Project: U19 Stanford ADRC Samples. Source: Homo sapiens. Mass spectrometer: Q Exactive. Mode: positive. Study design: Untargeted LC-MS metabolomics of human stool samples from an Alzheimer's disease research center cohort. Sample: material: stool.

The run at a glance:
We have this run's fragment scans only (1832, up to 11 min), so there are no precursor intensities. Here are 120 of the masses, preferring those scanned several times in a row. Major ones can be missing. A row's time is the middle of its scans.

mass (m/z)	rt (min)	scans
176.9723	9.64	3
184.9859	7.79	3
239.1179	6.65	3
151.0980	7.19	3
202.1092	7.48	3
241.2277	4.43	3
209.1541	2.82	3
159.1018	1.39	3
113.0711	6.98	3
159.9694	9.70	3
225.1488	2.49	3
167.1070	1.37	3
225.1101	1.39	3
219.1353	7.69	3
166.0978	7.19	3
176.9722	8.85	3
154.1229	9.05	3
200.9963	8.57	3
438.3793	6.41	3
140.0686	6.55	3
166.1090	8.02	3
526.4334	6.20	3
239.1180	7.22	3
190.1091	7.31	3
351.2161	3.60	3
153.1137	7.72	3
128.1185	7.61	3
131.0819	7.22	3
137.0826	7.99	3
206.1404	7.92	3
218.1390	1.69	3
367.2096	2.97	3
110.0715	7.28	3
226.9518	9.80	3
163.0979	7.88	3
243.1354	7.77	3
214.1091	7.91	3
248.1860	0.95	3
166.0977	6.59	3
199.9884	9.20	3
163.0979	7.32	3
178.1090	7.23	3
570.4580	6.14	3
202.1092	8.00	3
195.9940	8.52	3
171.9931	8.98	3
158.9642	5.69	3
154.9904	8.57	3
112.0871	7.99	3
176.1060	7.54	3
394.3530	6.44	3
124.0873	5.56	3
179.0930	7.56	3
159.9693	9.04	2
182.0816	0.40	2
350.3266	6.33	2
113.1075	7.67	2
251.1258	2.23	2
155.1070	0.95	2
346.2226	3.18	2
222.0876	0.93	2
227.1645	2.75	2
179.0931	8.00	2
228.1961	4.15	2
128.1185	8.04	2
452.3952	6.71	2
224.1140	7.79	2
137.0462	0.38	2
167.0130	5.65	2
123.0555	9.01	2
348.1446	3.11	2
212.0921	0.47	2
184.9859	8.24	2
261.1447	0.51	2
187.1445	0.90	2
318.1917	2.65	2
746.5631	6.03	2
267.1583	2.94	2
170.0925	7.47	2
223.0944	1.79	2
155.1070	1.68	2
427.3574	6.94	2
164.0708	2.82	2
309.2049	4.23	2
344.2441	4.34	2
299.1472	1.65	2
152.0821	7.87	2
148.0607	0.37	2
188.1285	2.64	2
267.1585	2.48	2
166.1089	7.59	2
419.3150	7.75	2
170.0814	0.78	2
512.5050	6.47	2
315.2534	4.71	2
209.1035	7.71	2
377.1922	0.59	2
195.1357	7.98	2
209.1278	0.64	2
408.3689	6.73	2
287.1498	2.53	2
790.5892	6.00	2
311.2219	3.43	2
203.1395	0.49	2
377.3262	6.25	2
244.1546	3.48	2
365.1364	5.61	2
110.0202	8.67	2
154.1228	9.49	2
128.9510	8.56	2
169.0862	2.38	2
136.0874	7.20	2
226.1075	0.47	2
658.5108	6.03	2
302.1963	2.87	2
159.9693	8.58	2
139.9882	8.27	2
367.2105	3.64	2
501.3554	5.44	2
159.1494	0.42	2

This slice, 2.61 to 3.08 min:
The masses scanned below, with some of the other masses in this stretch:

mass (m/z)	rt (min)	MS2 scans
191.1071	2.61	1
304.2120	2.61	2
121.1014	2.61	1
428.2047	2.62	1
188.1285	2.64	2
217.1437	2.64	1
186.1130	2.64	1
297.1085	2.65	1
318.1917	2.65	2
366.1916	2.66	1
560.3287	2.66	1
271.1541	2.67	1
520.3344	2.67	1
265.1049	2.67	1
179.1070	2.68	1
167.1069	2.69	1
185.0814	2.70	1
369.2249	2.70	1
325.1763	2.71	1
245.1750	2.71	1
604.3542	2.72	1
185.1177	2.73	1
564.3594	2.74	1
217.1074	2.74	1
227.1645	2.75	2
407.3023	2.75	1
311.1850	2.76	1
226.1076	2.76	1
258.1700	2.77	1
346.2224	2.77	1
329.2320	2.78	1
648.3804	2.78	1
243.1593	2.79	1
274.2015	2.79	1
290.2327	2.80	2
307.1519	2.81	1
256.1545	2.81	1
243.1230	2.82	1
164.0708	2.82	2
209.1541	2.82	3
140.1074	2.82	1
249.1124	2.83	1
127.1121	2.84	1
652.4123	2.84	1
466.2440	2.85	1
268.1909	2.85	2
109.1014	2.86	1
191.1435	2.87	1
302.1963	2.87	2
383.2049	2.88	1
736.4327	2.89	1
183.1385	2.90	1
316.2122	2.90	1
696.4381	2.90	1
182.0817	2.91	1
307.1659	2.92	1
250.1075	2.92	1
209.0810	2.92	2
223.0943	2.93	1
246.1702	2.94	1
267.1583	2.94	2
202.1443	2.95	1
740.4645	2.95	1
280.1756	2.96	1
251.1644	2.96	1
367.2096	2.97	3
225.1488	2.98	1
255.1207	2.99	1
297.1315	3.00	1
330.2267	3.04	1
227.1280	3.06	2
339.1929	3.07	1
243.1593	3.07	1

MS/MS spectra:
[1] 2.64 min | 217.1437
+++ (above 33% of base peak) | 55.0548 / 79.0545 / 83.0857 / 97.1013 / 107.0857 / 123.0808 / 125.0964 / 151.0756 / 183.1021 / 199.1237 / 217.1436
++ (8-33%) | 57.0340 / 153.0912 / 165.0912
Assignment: A weak lead: MG 8:1, C11H20O4, [M+H]+. Estimated probability 0.55.
Assigned peaks: 55.0548 C4H7+ (loss of C7H14O4); 57.0340 C3H5O+ (loss of C8H16O3); 79.0545 C6H7+; 83.0857 C6H11+ (loss of C5H10O4); 97.1013 C7H13+ (loss of C4H8O4); 107.0857 C8H11+; 123.0808 C8H11O+; 125.0964 C8H13O+ (loss of C3H8O3); 151.0756 C9H11O2+; 153.0912 C9H13O2+; 165.0912 C10H13O2+; 183.1021 C10H15O3+; 217.1436 precursor

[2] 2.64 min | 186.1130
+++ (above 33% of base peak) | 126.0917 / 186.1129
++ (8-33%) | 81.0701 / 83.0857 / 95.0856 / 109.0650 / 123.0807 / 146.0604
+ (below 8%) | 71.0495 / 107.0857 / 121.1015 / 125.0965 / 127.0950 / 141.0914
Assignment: Composition C9H16NO3+; not identified further. A better scan would help confirm this. Estimated probability 0.98.
Assigned peaks: 71.0495 C4H7O+ (loss of C5H9NO2); 81.0701 C6H9+ (loss of C3H7NO3); 83.0857 C6H11+ (loss of C3H5NO3); 95.0856 C7H11+ (loss of C2H5NO3); 107.0857 C8H11+ (loss of CH5NO3); 109.0650 C7H9O+ (loss of C2H7NO2); 123.0807 C8H11O+ (loss of CH5NO2); 125.0965 C8H13O+ (loss of CH3NO2); 141.0914 C8H13O2+ (loss of CH3NO); 186.1129 precursor

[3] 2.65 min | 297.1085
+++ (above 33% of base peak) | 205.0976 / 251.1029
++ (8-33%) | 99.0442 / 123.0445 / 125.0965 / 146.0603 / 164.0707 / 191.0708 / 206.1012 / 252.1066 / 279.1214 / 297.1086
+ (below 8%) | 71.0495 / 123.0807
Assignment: C13H17N2O6+; most likely C13H16N2O6 as [M+H]+. No structure assigned. Estimated probability 0.97. Class: Carboxylic acids and derivatives.
Assigned peaks: 71.0495 C4H7O+; 99.0442 C5H7O2+ (loss of C8H10N2O4); 123.0445 C7H7O2+ (loss of C6H10N2O4); 123.0807 C8H11O+ (loss of C5H6N2O5); 125.0965 C8H13O+ (loss of C5H4N2O5); 146.0603 C9H8NO+ (loss of C4H9NO5); 164.0707 C9H10NO2+ (loss of C4H7NO4); 191.0708 C11H11O3+ (loss of C2H6N2O3); 205.0976 C11H13N2O2+ (loss of C2H4O4); 251.1029 C12H15N2O4+ (loss of CH2O2); 297.1086 precursor

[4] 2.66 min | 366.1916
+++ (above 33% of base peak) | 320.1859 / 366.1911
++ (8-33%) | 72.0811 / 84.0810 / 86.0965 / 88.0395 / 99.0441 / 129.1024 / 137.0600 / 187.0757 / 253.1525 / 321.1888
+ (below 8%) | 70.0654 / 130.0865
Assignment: C19H28NO6+; most likely C19H27NO6 as [M+H]+. No structure assigned. Estimated probability 0.90.
Assigned peaks: 70.0654 C4H8N+; 72.0811 C4H10N+; 84.0810 C5H10N+; 86.0965 C5H12N+; 88.0395 C3H6NO2+; 99.0441 C5H7O2+; 130.0865 C6H12NO2+; 137.0600 C8H9O2+; 187.0757 C12H11O2+ (loss of C7H17NO4); 320.1859 C18H26NO4+ (loss of CH2O2); 366.1911 precursor

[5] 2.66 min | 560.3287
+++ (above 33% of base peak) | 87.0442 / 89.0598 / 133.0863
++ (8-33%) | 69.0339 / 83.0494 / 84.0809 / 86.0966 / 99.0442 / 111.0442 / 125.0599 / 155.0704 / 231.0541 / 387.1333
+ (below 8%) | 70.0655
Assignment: Ion formula probably C24H50NO13+. A better scan would help confirm this. Estimated probability 0.76.
Assigned peaks: 69.0339 C4H5O+; 83.0494 C5H7O+; 87.0442 C4H7O2+; 89.0598 C4H9O2+; 99.0442 C5H7O2+; 111.0442 C6H7O2+; 125.0599 C7H9O2+; 133.0863 C6H13O3+; 155.0704 C8H11O3+

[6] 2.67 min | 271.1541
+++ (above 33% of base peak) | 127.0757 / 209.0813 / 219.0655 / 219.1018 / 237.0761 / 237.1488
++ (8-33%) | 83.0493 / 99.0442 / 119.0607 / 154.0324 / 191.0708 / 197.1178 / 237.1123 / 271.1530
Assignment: C14H23O5+; most likely C14H22O5 as [M+H]+. No structure assigned. Estimated probability 0.78.
Assigned peaks: 83.0493 C5H7O+ (loss of C9H16O4); 99.0442 C5H7O2+ (loss of C9H16O3); 127.0757 C7H11O2+ (loss of C7H12O3); 191.0708 C11H11O3+; 197.1178 C11H17O3+ (loss of C3H6O2); 209.0813 C11H13O4+; 219.1018 C13H15O3+; 237.1123 C13H17O4+; 271.1530 precursor

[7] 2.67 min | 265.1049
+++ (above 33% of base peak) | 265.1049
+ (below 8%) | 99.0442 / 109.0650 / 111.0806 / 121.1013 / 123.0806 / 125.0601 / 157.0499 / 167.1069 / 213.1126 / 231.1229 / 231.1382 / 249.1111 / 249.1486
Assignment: Small ions: 157.0499 C7H9O4+, 125.0601 C7H9O2+, 123.0806 C8H11O+, 121.1013 C9H13+, 111.0806 C7H11O+, 109.0650 C7H9O+, 99.0442 C5H7O2+. No formula scored well. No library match.

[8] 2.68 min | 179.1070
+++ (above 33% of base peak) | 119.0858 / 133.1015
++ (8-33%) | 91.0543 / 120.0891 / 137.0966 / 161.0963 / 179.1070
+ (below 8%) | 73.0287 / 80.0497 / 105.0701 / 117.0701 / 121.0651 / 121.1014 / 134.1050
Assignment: Composition C11H15O2+; not identified further. Estimated probability 1.00.
Assigned peaks: 91.0543 C7H7+ (loss of C4H8O2); 105.0701 C8H9+ (loss of C3H6O2); 117.0701 C9H9+ (loss of C2H6O2); 119.0858 C9H11+ (loss of C2H4O2); 133.1015 C10H13+ (loss of CH2O2); 137.0966 C9H13O+ (loss of C2H2O); 161.0963 C11H13O+ (loss of H2O); 179.1070 precursor

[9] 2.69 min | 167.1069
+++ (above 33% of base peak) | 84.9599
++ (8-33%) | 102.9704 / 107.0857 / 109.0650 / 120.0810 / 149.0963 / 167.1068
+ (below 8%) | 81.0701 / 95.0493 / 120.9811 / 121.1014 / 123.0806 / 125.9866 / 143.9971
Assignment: Neutral losses: H2O to 149.0963, C2H4O2 to 107.0857. Small ions: 149.0963 C10H13O+, 121.1014 C9H13+, 120.0810 C8H10N+, 109.0650 C7H9O+, 107.0857 C8H11+. No formula scored well. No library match.

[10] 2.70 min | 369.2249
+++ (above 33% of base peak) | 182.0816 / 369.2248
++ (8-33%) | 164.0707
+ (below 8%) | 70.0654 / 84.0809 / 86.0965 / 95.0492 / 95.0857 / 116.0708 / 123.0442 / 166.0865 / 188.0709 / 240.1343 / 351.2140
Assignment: Neutral losses: H2O to 351.2140. Small ions: 123.0442 C7H7O2+, 116.0708 C5H10NO2+, 95.0857 C7H11+, 95.0492 C6H7O+, 86.0965 C5H12N+, 84.0809 C5H10N+, 70.0654 C4H8N+. Commonly read as 86.0965 (leucine or isoleucine immonium), though other structures fit. No formula scored well. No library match.

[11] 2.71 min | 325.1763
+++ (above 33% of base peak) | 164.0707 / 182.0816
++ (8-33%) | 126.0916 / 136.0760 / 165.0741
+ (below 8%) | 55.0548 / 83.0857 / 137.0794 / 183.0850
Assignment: C16H25N2O5+; most likely C16H24N2O5 as [M+H]+. No structure assigned. A better scan would help confirm this. Estimated probability 0.70.
Assigned peaks: 83.0857 C6H11+; 126.0916 C7H12NO+ (loss of C9H13NO4); 136.0760 C8H10NO+ (loss of C8H15NO4); 164.0707 C9H10NO2+ (loss of C7H15NO3); 182.0816 C9H12NO3+ (loss of C7H13NO2)

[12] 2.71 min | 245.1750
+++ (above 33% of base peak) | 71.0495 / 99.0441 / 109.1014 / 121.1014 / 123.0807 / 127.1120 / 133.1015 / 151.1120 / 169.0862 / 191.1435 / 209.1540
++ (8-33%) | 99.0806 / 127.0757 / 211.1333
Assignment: C13H25O4+; most likely C13H24O4 as [M+H]+. No structure assigned. Estimated probability 0.93.
Assigned peaks: 71.0495 C4H7O+ (loss of C9H18O3); 99.0441 C5H7O2+ (loss of C8H18O2); 99.0806 C6H11O+ (loss of C7H14O3); 109.1014 C8H13+ (loss of C5H12O4); 121.1014 C9H13+; 123.0807 C8H11O+; 127.0757 C7H11O2+ (loss of C6H14O2); 127.1120 C8H15O+ (loss of C5H10O3); 133.1015 C10H13+; 151.1120 C10H15O+; 191.1435 C13H19O+ (loss of 3 H2O); 209.1540 C13H21O2+ (loss of 2 H2O); 211.1333 C12H19O3+

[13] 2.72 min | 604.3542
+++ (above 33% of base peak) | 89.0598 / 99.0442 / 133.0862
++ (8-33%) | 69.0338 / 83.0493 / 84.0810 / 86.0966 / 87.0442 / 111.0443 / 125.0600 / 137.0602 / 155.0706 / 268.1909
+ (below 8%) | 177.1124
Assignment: C26H54NO14+; most likely C26H50O14 as [M+NH4]+. No structure assigned. Estimated probability 0.89.
Possible structures for C26H50O14 [M+NH4]+ (probability): OCCOCCOCCOCCOCCOC1COC2C(OCCOCCOCCOCCOCCO)COC12 (in silico), p=0.11; OCCOCCOCCOCCOCCOCCOC1COC2C(OCCOCCOCCOCCO)COC12 (in silico), p=0.04; something else, p=0.85
Assigned peaks: 69.0338 C4H5O+; 83.0493 C5H7O+; 87.0442 C4H7O2+; 89.0598 C4H9O2+; 99.0442 C5H7O2+; 111.0443 C6H7O2+; 125.0600 C7H9O2+; 133.0862 C6H13O3+; 137.0602 C8H9O2+; 155.0706 C8H11O3+; 177.1124 C8H17O4+; 268.1909 C15H26NO3+

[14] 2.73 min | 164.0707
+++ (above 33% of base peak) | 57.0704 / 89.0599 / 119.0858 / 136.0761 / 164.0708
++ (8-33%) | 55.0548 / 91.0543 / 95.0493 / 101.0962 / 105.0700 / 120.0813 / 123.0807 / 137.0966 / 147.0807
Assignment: Composition C9H10NO2+; not identified further.

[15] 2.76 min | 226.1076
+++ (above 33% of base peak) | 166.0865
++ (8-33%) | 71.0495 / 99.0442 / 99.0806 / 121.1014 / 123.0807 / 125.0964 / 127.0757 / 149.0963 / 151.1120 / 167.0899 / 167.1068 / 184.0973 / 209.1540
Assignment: C11H16NO4+; most likely C11H15NO4 as [M+H]+. No structure assigned. Estimated probability 0.87.
Assigned peaks: 71.0495 C4H7O+ (loss of C7H9NO3); 99.0442 C5H7O2+ (loss of C6H9NO2); 99.0806 C6H11O+ (loss of C5H5NO3); 121.1014 C9H13+ (loss of C2H3NO4); 123.0807 C8H11O+ (loss of C3H5NO3); 125.0964 C8H13O+ (loss of C3H3NO3); 127.0757 C7H11O2+ (loss of C4H5NO2); 149.0963 C10H13O+ (loss of CH3NO3); 151.1120 C10H15O+ (loss of CHNO3); 166.0865 C9H12NO2+ (loss of C2H4O2); 167.1068 C10H15O2+ (loss of CHNO2); 184.0973 C9H14NO3+ (loss of C2H2O)

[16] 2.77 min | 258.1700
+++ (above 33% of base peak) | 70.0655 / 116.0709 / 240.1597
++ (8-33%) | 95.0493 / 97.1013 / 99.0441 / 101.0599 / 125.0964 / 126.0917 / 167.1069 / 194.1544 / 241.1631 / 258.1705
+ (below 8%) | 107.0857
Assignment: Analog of 3-hydroxylauroyl proline (CCCCCCCCCC(O)CC(=O)N1CCCC1C(=O)O); mass difference -56.0626, -C4H8. 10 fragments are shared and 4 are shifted. That gives C13H23NO4 ([M+H]+). The formula is firmer than the structure.
Assigned peaks: 70.0655 C4H8N+ (loss of C9H16O4); 97.1013 C7H13+ (loss of C6H11NO4); 107.0857 C8H11+ (loss of C5H13NO4); 116.0709 C5H10NO2+ (loss of C8H14O2); 125.0964 C8H13O+ (loss of C5H11NO3); 194.1544 C12H20NO+ (loss of CH2O2 + H2O); 240.1597 C13H22NO3+ (loss of H2O); 258.1705 precursor

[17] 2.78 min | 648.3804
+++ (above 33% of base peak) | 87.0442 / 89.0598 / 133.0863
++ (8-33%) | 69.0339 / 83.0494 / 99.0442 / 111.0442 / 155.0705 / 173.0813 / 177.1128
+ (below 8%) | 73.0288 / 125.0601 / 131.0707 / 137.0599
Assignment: C28H58NO15+; most likely C28H54O15 as [M+NH4]+. No structure assigned. Estimated probability 0.94.
Possible structures for C28H54O15 [M+NH4]+ (probability): OCCOCCOCCOCCOCCOCCOC1COC2C(OCCOCCOCCOCCOCCO)COC12 (in silico), p=0.14; something else, p=0.86
Assigned peaks: 69.0339 C4H5O+; 73.0288 C3H5O2+; 83.0494 C5H7O+; 87.0442 C4H7O2+; 89.0598 C4H9O2+; 99.0442 C5H7O2+; 111.0442 C6H7O2+; 125.0601 C7H9O2+; 131.0707 C6H11O3+; 133.0863 C6H13O3+; 137.0599 C8H9O2+; 155.0705 C8H11O3+; 173.0813 C8H13O4+; 177.1128 C8H17O4+

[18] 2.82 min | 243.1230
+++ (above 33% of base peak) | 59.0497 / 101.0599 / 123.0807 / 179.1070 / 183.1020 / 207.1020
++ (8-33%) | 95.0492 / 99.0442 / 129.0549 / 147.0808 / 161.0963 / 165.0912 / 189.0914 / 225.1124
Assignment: C12H19O5+; most likely C12H18O5 as [M+H]+. No structure assigned. Estimated probability 0.84.
Assigned peaks: 59.0497 C3H7O+ (loss of C9H12O4); 95.0492 C6H7O+ (loss of C6H12O4); 99.0442 C5H7O2+ (loss of C7H12O3); 101.0599 C5H9O2+ (loss of C7H10O3); 123.0807 C8H11O+ (loss of C4H8O4); 129.0549 C6H9O3+ (loss of C6H10O2); 147.0808 C10H11O+; 161.0963 C11H13O+; 165.0912 C10H13O2+ (loss of C2H6O3); 179.1070 C11H15O2+ (loss of CH2O2 + H2O); 183.1020 C10H15O3+ (loss of C2H4O2); 189.0914 C12H13O2+ (loss of 3 H2O); 207.1020 C12H15O3+ (loss of 2 H2O); 225.1124 C12H17O4+ (loss of H2O)

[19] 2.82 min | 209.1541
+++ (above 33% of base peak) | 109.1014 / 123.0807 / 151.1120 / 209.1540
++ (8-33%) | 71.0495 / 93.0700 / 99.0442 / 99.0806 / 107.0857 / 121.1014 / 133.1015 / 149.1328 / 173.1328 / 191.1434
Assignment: Composition C13H21O2+; not identified further. Estimated probability 1.00.
Assigned peaks: 71.0495 C4H7O+ (loss of C9H14O); 93.0700 C7H9+ (loss of C6H12O2); 99.0442 C5H7O2+ (loss of C8H14); 99.0806 C6H11O+ (loss of C7H10O); 107.0857 C8H11+ (loss of C5H10O2); 109.1014 C8H13+ (loss of C5H8O2); 121.1014 C9H13+ (loss of C4H8O2); 123.0807 C8H11O+ (loss of C5H10O); 133.1015 C10H13+ (loss of C3H8O2); 149.1328 C11H17+ (loss of C2H4O2); 151.1120 C10H15O+ (loss of C3H6O); 173.1328 C13H17+ (loss of 2 H2O); 191.1434 C13H19O+ (loss of H2O); 209.1540 precursor

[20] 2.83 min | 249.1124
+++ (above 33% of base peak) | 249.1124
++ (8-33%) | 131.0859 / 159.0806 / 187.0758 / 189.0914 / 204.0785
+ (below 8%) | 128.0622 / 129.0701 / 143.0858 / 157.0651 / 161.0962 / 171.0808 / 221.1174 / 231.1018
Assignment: Composition C14H17O4+; not identified further. Estimated probability 1.00.
Assigned peaks: 128.0622 C10H8+•; 129.0701 C10H9+ (loss of C4H8O4); 131.0859 C10H11+ (loss of C4H6O4); 143.0858 C11H11+ (loss of C3H6O4); 157.0651 C11H9O+ (loss of C3H8O3); 159.0806 C11H11O+ (loss of C3H6O3); 161.0962 C11H13O+ (loss of C3H4O3); 171.0808 C12H11O+ (loss of C2H6O3); 187.0758 C12H11O2+ (loss of C2H6O2); 189.0914 C12H13O2+ (loss of C2H4O2); 204.0785 C12H12O3+•; 221.1174 C13H17O3+ (loss of CO); 231.1018 C14H15O3+ (loss of H2O); 249.1124 precursor

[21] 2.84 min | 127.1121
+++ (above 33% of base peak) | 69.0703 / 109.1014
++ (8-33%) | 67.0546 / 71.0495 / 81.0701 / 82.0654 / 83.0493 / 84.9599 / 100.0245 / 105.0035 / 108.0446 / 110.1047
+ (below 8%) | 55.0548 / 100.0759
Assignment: Composition C8H15O+; not identified further. Estimated probability 1.00.
Possible structures for C8H14O [M+H]+ (probability): sulcatone, CC(=O)CCC=C(C)C, p=0.17; 5-Octen-2-one, CCC=CCCC(C)=O, p=0.05; 5-Methyl-5-hepten-2-one, CC=C(C)CCC(C)=O, p=0.05; something else, p=0.73
Assigned peaks: 55.0548 C4H7+ (loss of C4H8O); 67.0546 C5H7+ (loss of C3H8O); 69.0703 C5H9+ (loss of C3H6O); 71.0495 C4H7O+ (loss of C4H8); 81.0701 C6H9+ (loss of C2H6O); 83.0493 C5H7O+ (loss of C3H8); 109.1014 C8H13+ (loss of H2O)

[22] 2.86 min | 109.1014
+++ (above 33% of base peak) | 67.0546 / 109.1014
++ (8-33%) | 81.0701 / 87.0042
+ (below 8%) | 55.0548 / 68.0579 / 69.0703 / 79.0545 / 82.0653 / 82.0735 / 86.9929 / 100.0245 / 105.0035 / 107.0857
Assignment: Composition C8H13+; not identified further. Estimated probability 1.00.
Assigned peaks: 55.0548 C4H7+ (loss of C4H6); 67.0546 C5H7+ (loss of C3H6); 79.0545 C6H7+ (loss of C2H6); 81.0701 C6H9+ (loss of C2H4); 109.1014 precursor

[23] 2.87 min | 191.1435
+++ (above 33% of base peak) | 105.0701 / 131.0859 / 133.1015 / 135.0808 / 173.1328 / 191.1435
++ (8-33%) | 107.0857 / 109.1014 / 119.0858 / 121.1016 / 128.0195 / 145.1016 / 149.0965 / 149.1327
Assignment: Composition C13H19O+; not identified further. Estimated probability 1.00.
Assigned peaks: 105.0701 C8H9+ (loss of C5H10O); 107.0857 C8H11+ (loss of C5H8O); 109.1014 C8H13+ (loss of C5H6O); 119.0858 C9H11+ (loss of C4H8O); 121.1016 C9H13+ (loss of C4H6O); 131.0859 C10H11+ (loss of C3H8O); 133.1015 C10H13+ (loss of C3H6O); 135.0808 C9H11O+ (loss of C4H8); 145.1016 C11H13+ (loss of C2H6O); 149.0965 C10H13O+ (loss of C3H6); 149.1327 C11H17+ (loss of C2H2O); 173.1328 C13H17+ (loss of H2O); 191.1435 precursor

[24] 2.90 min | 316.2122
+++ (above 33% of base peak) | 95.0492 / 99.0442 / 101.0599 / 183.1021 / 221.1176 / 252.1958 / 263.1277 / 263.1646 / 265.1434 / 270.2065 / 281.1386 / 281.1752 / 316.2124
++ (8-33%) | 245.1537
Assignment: Composition C16H30NO5+; not identified further. Estimated probability 0.99.
Assigned peaks: 95.0492 C6H7O+; 99.0442 C5H7O2+; 101.0599 C5H9O2+; 183.1021 C10H15O3+ (loss of C6H15NO2); 221.1176 C13H17O3+; 245.1537 C16H21O2+; 252.1958 C15H26NO2+ (loss of CH2O2 + H2O); 263.1646 C16H23O3+ (loss of 2 H2O + NH3); 270.2065 C15H28NO3+ (loss of CH2O2); 281.1752 C16H25O4+ (loss of H2O + NH3); 316.2124 precursor

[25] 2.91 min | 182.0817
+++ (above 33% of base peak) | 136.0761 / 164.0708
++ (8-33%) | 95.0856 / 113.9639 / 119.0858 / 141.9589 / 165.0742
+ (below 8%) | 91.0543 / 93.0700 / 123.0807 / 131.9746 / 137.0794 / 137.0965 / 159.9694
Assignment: C9H12NO3+; most likely C9H11NO3 as [M+H]+. No structure assigned. Estimated probability 0.90.
Assigned peaks: 91.0543 C7H7+ (loss of C2H5NO3); 93.0700 C7H9+ (loss of C2H3NO3); 95.0856 C7H11+ (loss of C2HNO3); 123.0807 C8H11O+ (loss of CHNO2); 136.0761 C8H10NO+ (loss of CH2O2); 164.0708 C9H10NO2+ (loss of H2O)

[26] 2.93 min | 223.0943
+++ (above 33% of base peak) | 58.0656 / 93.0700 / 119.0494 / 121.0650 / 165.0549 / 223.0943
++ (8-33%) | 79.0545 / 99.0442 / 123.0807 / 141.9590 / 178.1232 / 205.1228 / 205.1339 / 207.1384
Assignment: C10H16NaO4+; most likely C10H16O4 as [M+Na]+. No structure assigned. Estimated probability 0.94.
Assigned peaks: 79.0545 C6H7+ (loss of C4H9NaO4); 93.0700 C7H9+ (loss of C3H7NaO4); 99.0442 C5H7O2+ (loss of C5H9NaO2); 119.0494 C8H7O+; 121.0650 C8H9O+; 123.0807 C8H11O+ (loss of C2H5NaO3); 223.0943 precursor

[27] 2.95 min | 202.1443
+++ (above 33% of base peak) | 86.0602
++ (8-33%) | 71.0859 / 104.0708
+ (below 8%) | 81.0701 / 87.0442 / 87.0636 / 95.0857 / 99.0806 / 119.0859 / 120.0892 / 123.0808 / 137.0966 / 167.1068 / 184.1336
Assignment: C10H19NO3, [M+H]+: GABA-C6:0 or an isomer (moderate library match). CCCCCC(=O)NCCCC(=O)O.
Assigned peaks: 86.0602 C4H8NO+ (loss of C6H12O2); 87.0442 C4H7O2+ (loss of C6H13NO); 99.0806 C6H11O+ (loss of C4H9NO2); 104.0708 C4H10NO2+ (loss of C6H10O)

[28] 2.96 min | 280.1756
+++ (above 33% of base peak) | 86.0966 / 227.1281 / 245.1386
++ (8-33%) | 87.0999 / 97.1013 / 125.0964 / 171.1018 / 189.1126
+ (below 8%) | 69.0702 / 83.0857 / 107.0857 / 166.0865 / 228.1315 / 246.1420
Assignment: Composition C12H26NO6+; not identified further. Estimated probability 1.00.
Assigned peaks: 69.0702 C5H9+; 83.0857 C6H11+ (loss of C6H15NO6); 97.1013 C7H13+ (loss of C5H13NO6); 107.0857 C8H11+; 125.0964 C8H13O+; 166.0865 C9H12NO2+; 171.1018 C9H15O3+; 189.1126 C9H17O4+ (loss of C3H9NO2); 227.1281 C12H19O4+ (loss of 2 H2O + NH3); 245.1386 C12H21O5+ (loss of H2O + NH3)

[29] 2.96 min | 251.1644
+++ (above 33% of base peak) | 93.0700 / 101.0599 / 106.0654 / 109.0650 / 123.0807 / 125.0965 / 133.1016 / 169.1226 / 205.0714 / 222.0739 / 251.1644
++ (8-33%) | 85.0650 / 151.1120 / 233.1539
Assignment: Composition C15H23O3+; not identified further. Estimated probability 1.00.
Assigned peaks: 85.0650 C5H9O+ (loss of C10H14O2); 93.0700 C7H9+ (loss of C8H14O3); 101.0599 C5H9O2+ (loss of C10H14O); 109.0650 C7H9O+ (loss of C8H14O2); 123.0807 C8H11O+ (loss of C7H12O2); 125.0965 C8H13O+ (loss of C7H10O2); 133.1016 C10H13+ (loss of C5H10O3); 151.1120 C10H15O+ (loss of C5H8O2); 169.1226 C10H17O2+ (loss of C5H6O); 233.1539 C15H21O2+ (loss of H2O); 251.1644 precursor

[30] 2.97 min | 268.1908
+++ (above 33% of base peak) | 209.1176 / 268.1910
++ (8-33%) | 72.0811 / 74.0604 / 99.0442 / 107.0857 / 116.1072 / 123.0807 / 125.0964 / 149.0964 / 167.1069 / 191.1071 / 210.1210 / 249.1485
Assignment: Composition C15H26NO3+; not identified further. Estimated probability 0.99.
Assigned peaks: 99.0442 C5H7O2+ (loss of C10H19NO); 107.0857 C8H11+ (loss of C7H15NO3); 123.0807 C8H11O+ (loss of C7H15NO2); 125.0964 C8H13O+ (loss of C7H13NO2); 149.0964 C10H13O+ (loss of C5H13NO2); 167.1069 C10H15O2+ (loss of C5H11NO); 191.1071 C12H15O2+; 209.1176 C12H17O3+ (loss of C3H9N); 268.1910 precursor

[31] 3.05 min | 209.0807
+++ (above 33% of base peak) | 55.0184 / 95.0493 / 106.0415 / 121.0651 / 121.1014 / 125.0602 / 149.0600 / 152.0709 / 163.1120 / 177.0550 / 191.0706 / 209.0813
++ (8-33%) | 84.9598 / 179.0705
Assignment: Composition C11H13O4+; not identified further. Estimated probability 1.00.
Assigned peaks: 55.0184 C3H3O+ (loss of C8H10O3); 95.0493 C6H7O+ (loss of C5H6O3); 106.0415 C7H6O+•; 121.0651 C8H9O+ (loss of C3H4O3); 121.1014 C9H13+ (loss of C2O4); 125.0602 C7H9O2+ (loss of C4H4O2); 149.0600 C9H9O2+ (loss of C2H4O2); 177.0550 C10H9O3+ (loss of CH4O); 179.0705 C10H11O3+ (loss of CH2O); 191.0706 C11H11O3+ (loss of H2O); 209.0813 precursor

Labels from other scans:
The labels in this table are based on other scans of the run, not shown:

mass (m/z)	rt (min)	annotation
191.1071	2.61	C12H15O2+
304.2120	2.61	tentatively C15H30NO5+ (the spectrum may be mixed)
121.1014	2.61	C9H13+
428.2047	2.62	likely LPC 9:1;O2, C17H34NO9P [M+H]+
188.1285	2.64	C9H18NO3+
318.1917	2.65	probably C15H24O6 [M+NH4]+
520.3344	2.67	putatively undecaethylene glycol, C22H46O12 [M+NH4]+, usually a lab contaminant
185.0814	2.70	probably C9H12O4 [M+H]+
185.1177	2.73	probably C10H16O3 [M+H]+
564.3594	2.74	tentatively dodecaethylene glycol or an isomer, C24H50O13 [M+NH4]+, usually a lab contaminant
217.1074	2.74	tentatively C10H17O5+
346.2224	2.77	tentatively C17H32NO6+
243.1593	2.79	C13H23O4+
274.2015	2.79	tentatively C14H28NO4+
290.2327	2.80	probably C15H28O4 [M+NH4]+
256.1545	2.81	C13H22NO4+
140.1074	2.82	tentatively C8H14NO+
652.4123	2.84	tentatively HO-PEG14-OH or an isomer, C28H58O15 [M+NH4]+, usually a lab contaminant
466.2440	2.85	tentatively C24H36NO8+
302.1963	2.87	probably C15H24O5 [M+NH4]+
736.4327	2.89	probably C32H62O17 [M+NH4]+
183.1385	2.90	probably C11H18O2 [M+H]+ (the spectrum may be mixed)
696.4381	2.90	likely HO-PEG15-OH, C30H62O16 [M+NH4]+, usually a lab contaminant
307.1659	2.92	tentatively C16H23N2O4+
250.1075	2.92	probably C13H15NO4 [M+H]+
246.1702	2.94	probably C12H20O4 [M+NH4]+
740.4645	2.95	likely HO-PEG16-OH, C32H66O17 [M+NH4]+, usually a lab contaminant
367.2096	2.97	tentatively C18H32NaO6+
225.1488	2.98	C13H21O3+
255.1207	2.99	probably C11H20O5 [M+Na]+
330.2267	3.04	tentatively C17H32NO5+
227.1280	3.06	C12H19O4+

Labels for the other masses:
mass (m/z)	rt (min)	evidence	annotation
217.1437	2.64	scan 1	tentatively MG 8:1, C11H20O4 [M+H]+
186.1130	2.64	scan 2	probably C9H16NO3+
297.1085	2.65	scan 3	probably C13H16N2O6 [M+H]+
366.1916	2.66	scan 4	probably C19H27NO6 [M+H]+
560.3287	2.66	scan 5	tentatively C24H50NO13+
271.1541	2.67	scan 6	probably C14H22O5 [M+H]+
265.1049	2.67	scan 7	not assigned
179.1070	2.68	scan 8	C11H15O2+
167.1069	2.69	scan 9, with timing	probably [M+H-H2O]+ of the molecule that gives 185.1177 (C10H16O3)
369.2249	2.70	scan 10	not assigned
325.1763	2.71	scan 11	probably C16H24N2O5 [M+H]+
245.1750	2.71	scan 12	probably C13H24O4 [M+H]+
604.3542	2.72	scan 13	probably C26H50O14 [M+NH4]+
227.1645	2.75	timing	probably [M+H-H2O]+ of the molecule that gives 245.1750 (C13H24O4)
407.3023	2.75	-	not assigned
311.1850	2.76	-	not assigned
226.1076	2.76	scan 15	probably C11H15NO4 [M+H]+
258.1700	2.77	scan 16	probably C13H23NO4 [M+H]+
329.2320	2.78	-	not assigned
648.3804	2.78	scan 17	probably C28H54O15 [M+NH4]+
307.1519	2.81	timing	probably [M+Na]+ of the molecule that gives 302.1963 (C15H24O5)
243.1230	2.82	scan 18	probably C12H18O5 [M+H]+
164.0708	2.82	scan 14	probably C9H10NO2+
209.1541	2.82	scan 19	C13H21O2+
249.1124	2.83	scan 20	C14H17O4+
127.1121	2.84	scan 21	C8H15O+
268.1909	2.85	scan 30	C15H26NO3+
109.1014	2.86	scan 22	C8H13+
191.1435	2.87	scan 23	C13H19O+
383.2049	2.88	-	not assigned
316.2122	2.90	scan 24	C16H30NO5+
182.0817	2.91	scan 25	probably C9H11NO3 [M+H]+
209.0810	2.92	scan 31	C11H13O4+
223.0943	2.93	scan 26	probably C10H16O4 [M+Na]+
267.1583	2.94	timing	probably [M+H-H2O]+ of the molecule that gives 302.1963 (C15H24O5)
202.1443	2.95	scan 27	tentatively GABA-C6:0 or an isomer, C10H19NO3 [M+H]+
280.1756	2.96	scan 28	C12H26NO6+
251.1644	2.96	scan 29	C15H23O3+
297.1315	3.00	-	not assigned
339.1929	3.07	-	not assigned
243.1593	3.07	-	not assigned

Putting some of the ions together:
- At 2.71 min, 2 masses probably come from one molecule, C13H24O4: 245.1750 [M+H]+ and 227.1645 [M+H-H2O]+.
- At 2.73 min, 2 masses probably come from one molecule, C10H16O3: 185.1177 [M+H]+ and 167.1069 [M+H-H2O]+.
- At 2.87 min, 3 masses probably come from one molecule, C15H24O5: 302.1963 [M+NH4]+, 307.1519 [M+Na]+ and 267.1583 [M+H-H2O]+.